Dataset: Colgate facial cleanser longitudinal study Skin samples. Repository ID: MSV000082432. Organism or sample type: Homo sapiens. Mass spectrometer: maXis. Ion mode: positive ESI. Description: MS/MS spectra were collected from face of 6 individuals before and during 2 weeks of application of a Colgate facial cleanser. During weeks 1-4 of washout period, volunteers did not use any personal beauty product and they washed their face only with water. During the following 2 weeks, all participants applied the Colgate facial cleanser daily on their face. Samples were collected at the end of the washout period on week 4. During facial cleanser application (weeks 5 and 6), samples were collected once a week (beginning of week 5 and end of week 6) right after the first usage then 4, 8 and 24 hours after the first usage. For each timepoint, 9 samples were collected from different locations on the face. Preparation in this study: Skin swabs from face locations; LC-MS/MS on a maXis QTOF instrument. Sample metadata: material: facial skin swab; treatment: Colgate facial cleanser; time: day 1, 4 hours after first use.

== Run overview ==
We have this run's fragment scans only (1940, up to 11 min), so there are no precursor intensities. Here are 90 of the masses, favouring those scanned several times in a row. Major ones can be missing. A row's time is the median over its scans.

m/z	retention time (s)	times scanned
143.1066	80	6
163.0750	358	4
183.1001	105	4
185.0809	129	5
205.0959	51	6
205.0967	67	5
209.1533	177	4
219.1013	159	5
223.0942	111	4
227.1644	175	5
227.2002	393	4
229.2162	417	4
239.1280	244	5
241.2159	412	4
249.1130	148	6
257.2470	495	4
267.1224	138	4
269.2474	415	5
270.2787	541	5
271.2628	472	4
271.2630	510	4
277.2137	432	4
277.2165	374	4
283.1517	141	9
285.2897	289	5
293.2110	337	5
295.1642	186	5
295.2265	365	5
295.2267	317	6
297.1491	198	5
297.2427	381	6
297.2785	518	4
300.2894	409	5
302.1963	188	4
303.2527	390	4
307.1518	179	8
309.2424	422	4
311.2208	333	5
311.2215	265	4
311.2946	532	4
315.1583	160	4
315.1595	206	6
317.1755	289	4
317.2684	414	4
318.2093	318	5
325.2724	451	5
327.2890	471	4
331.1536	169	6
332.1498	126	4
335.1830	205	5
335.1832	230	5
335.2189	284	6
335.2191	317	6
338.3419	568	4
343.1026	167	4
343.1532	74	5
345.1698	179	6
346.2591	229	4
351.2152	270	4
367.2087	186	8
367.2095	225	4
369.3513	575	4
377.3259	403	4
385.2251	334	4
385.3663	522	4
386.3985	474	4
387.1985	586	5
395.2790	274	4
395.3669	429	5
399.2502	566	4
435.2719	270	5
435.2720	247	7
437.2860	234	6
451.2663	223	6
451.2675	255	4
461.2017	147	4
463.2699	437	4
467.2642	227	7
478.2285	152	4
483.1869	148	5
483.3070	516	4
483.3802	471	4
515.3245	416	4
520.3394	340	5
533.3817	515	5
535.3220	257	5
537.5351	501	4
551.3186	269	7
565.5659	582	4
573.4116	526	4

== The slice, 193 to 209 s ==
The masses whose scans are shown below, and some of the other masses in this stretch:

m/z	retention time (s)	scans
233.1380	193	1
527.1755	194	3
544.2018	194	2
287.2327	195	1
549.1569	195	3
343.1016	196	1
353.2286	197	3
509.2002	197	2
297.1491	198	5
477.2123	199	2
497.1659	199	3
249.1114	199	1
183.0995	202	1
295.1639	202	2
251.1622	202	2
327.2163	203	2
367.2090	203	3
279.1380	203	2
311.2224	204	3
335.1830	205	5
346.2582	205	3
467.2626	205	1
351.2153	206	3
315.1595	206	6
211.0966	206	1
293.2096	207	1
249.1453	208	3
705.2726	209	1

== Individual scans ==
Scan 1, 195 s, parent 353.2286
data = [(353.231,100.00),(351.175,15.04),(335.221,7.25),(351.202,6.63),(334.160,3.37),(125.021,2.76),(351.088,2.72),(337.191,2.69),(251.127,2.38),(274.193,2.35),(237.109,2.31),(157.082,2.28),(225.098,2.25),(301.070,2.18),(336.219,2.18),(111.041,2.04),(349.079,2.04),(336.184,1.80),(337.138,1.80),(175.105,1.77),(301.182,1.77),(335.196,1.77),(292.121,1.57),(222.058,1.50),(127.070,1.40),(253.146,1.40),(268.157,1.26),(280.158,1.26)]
Tentative composition C20H33O5+. A better scan would help confirm this.

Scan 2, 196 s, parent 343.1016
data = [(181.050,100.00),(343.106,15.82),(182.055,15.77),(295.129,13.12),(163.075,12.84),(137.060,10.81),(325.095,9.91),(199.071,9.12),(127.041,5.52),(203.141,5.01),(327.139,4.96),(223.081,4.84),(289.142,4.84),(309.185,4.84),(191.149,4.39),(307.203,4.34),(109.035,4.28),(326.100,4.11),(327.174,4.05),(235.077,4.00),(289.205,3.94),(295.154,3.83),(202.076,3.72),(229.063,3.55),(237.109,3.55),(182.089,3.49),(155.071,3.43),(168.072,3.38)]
Tentative composition C15H19O9+. Estimated probability 0.58.
Fragment ions: 137.060 C8H9O2+; 163.075 C10H11O2+; 181.050 C9H9O4+; 223.081 C8H15O7+

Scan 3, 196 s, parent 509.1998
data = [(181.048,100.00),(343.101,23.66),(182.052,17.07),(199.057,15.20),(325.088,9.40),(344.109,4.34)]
Tentative composition C25H33O11+. A better scan would help confirm this. Some main peaks are unassigned, so the spectrum may be mixed.

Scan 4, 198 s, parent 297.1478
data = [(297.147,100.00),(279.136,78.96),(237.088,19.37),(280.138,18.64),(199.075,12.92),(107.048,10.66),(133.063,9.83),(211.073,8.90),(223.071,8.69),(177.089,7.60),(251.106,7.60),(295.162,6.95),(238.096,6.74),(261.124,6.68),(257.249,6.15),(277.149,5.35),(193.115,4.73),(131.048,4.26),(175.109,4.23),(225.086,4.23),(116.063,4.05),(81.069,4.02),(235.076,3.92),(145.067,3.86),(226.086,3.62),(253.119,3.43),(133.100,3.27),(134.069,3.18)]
C19H21O3+; most likely C19H20O3 as [M+H]+. No structure assigned. Estimated probability 0.84.
Ranked candidates: Cryptotanshinone, CC1COC2=C1C(=O)C(=O)c1c2ccc2c1CCCC2(C)C as [M+H]+, p=25%; Oc1ccc2cc1-c1cc(ccc1O)CCC(O)CC(O)CC2 as [M+H-H2O]+, p=4%; C=C1CCC(O)C(C)(C)C1c1ccc2c(c1)C(=O)C=CC2=O as [M+H]+, p=4%; none of these, p=67%
Fragment ions: 81.069 C6H9+; 131.048 C9H7O+; 133.063 C9H9O+; 133.100 C10H13+; 199.075 C13H11O2+ (C6H10O lost); 235.076 C16H11O2+; 251.106 C17H15O2+ (C2H6O lost); 279.136 C19H19O2+ (H2O lost); 297.147 C19H21O3+ precursor

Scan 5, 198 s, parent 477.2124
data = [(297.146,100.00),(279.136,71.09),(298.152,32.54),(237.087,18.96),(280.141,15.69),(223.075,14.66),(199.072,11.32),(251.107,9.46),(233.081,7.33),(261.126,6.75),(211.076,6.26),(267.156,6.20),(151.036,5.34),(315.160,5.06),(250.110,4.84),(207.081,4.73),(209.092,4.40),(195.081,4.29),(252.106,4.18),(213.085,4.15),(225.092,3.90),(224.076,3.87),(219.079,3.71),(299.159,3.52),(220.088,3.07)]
C25H33O9+; most likely C25H32O9 as [M+H]+. No structure assigned. Estimated probability 0.95.
Fragment ions: 195.081 C14H11O+; 207.081 C15H11O+; 211.076 C14H11O2+; 223.075 C15H11O2+; 233.081 C13H13O4+; 251.107 C17H15O2+; 261.126 C19H17O+; 279.136 C19H19O2+; 297.146 C19H21O3+; 315.160 C19H23O4+

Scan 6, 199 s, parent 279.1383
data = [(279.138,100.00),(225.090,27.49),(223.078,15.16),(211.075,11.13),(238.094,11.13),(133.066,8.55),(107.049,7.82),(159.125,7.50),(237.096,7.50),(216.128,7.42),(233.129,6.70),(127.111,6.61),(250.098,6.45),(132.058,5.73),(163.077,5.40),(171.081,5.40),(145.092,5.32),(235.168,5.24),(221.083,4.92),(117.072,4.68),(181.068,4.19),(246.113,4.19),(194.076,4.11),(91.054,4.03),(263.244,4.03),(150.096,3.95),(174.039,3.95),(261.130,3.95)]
Tentative composition C19H19O2+.

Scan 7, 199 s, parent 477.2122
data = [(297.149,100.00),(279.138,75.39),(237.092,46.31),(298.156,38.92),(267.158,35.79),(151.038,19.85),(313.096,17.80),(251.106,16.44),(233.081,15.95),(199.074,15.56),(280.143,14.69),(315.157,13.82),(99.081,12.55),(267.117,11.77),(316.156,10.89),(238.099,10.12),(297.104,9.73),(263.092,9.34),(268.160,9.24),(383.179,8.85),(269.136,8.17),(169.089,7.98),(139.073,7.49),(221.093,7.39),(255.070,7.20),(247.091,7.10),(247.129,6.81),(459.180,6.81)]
Tentative composition C25H33O9+. Estimated probability 0.72.
Fragment ions: 99.081 C6H11O+; 151.038 C8H7O3+; 199.074 C13H11O2+; 233.081 C13H13O4+; 237.092 C16H13O2+; 251.106 C17H15O2+; 255.070 C8H15O9+; 263.092 C14H15O5+; 267.158 C15H23O4+; 279.138 C19H19O2+; 297.149 C19H21O3+; 315.157 C19H23O4+

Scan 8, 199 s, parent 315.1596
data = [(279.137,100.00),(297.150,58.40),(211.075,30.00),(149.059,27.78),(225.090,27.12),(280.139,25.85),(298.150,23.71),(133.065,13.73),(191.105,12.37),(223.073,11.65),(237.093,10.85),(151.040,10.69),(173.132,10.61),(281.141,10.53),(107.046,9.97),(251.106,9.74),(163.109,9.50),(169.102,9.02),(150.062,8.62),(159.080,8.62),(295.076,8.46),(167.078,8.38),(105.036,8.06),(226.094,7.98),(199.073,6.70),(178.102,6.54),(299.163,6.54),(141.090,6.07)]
Tentative composition C19H23O4+. Estimated probability 0.85.
Fragment ions: 133.065 C9H9O+; 141.090 C8H13O2+; 149.059 C9H9O2+; 159.080 C11H11O+; 169.102 C13H13+; 173.132 C13H17+; 191.105 C12H15O2+; 211.075 C14H11O2+; 225.090 C15H13O2+ (C4H10O2 lost); 237.093 C16H13O2+; 251.106 C17H15O2+; 279.137 C19H19O2+ (2 H2O lost); 297.150 C19H21O3+ (H2O lost)

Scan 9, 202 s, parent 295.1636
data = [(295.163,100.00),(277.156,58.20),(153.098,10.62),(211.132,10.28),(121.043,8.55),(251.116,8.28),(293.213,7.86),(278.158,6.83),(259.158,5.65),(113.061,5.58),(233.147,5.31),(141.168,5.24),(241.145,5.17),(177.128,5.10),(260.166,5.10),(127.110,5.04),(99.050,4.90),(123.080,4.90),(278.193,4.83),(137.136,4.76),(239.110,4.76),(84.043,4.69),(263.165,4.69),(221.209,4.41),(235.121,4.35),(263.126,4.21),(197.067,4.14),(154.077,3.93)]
C15H23N2O4+; most likely C15H22N2O4 as [M+H]+. No structure assigned. A better scan would help confirm this. Estimated probability 0.76.
Ranked candidates for C15H22N2O4 [M+H]+: O=C1C=CC(O)C2C3CCC[N+]4([O-])CCCC(O)(CN12)C34, p=10%; none of these, p=90%
Fragment ions: 84.043 C4H6NO+; 123.080 C8H11O+; 177.128 C12H17O+; 211.132 C12H19O3+ (C3H4N2O lost); 241.145 C13H21O4+ (C2H2N2 lost); 277.156 C15H21N2O3+ (H2O lost); 295.163 C15H23N2O4+ precursor

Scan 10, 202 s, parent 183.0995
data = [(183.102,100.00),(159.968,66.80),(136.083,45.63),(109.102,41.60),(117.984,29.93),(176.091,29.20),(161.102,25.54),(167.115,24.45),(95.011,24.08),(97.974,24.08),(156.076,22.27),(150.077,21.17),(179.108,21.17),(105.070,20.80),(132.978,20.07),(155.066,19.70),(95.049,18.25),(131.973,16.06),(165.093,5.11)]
Tentative composition C10H15O3+. A better scan would help confirm this. Some main peaks are unassigned, so the spectrum may be mixed.

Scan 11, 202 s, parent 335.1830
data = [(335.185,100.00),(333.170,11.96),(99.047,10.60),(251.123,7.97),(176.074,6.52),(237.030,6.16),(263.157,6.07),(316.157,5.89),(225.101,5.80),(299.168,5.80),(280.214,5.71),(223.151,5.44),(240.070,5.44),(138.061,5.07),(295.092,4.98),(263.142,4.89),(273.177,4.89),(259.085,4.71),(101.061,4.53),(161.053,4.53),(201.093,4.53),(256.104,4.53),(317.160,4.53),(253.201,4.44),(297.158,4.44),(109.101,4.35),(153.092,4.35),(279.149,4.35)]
Tentative composition C19H27O5+. A better scan would help confirm this.

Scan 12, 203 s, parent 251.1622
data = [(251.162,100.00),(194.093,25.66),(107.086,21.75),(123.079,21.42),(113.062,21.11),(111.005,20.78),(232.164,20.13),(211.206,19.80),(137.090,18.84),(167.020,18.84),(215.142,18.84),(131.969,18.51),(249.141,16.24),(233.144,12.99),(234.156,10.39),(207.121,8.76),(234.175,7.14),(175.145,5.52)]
Tentative composition C15H23O3+. A better scan would help confirm this.

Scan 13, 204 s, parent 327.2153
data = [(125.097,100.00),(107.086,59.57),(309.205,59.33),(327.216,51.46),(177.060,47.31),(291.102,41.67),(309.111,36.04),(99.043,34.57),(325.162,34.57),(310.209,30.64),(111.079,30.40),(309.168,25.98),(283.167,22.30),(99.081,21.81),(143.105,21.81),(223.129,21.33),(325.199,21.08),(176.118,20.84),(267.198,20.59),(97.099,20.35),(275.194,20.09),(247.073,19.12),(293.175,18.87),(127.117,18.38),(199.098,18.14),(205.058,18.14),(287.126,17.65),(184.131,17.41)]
Tentative composition C18H31O5+. Some main peaks are unassigned, so the spectrum may be mixed.

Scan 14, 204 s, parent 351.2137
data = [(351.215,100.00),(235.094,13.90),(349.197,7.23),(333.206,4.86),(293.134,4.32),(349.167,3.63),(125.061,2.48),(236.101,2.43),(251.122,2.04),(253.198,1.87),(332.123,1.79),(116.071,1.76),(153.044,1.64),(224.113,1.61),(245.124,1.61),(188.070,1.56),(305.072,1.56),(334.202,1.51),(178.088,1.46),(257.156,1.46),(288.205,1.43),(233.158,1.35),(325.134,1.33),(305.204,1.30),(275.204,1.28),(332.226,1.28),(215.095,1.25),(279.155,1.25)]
Tentative composition C20H31O5+. A better scan would help confirm this.

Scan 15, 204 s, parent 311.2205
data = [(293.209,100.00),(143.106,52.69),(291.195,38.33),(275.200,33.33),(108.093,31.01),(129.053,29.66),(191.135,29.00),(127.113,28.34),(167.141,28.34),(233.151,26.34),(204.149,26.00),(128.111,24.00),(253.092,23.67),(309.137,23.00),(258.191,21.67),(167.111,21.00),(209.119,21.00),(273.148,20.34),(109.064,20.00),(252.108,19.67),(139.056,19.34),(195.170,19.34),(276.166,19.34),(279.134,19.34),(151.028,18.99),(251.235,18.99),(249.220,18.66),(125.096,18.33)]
C18H31O4+; most likely C18H30O4 as [M+H]+. No structure assigned.

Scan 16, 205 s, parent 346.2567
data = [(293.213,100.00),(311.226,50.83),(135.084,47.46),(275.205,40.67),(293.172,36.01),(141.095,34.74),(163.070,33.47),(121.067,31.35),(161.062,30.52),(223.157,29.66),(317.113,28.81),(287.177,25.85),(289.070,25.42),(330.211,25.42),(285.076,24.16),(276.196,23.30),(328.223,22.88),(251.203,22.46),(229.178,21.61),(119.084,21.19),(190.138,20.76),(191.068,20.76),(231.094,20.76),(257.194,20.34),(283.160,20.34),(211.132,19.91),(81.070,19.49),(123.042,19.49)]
Tentative composition C18H36NO5+. A better scan would help confirm this. Some main peaks are unassigned, so the spectrum may be mixed.

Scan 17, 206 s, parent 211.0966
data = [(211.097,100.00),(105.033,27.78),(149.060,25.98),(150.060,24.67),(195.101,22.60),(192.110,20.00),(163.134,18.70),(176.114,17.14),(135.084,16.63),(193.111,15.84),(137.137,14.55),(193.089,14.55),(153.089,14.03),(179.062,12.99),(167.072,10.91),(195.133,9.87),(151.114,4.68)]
Tentative composition C11H15O4+.

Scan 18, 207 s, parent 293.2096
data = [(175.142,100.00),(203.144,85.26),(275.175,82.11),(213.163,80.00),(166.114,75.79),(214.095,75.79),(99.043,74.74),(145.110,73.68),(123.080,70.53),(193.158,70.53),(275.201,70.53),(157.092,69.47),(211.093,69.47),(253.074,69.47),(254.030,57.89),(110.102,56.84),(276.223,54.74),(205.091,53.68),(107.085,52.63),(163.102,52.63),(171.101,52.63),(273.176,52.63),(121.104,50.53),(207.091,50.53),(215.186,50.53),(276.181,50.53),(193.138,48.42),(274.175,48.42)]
Precursor loses H2O to 275.201. No formula scored well. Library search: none.

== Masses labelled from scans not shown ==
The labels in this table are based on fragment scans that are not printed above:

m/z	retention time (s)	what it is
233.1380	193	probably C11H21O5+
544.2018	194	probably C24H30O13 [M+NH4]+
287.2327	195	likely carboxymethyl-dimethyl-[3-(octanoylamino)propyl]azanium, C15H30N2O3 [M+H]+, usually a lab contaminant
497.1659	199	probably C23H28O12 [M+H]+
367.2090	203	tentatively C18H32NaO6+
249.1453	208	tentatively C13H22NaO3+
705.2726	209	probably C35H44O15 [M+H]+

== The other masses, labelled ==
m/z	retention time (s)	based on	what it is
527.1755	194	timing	probably [M+H]+ of the molecule that gives 544.2018 (C24H30O13)
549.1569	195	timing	probably [M+Na]+ of the molecule that gives 544.2018 (C24H30O13)
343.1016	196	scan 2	tentatively C15H19O9+
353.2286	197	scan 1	tentatively C20H33O5+
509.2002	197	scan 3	tentatively C25H33O11+ (the spectrum may be mixed)
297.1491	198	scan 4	probably C19H20O3 [M+H]+
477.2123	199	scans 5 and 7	probably C25H32O9 [M+H]+
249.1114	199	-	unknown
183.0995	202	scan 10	tentatively C10H15O3+ (the spectrum may be mixed)
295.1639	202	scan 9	probably C15H22N2O4 [M+H]+
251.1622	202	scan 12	tentatively C15H23O3+
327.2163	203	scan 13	tentatively C18H31O5+ (the spectrum may be mixed)
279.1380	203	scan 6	tentatively C19H19O2+
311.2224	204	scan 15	probably C18H30O4 [M+H]+
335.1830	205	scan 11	tentatively C19H27O5+
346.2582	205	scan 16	tentatively C18H36NO5+ (the spectrum may be mixed)
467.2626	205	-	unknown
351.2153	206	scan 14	tentatively C20H31O5+
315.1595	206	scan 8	tentatively C19H23O4+
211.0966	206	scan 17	tentatively C11H15O4+
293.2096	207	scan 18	unknown

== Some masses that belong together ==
- At 194 s, 3 masses probably come from one molecule, C24H30O13: 544.2018 [M+NH4]+, 527.1755 [M+H]+ and 549.1569 [M+Na]+.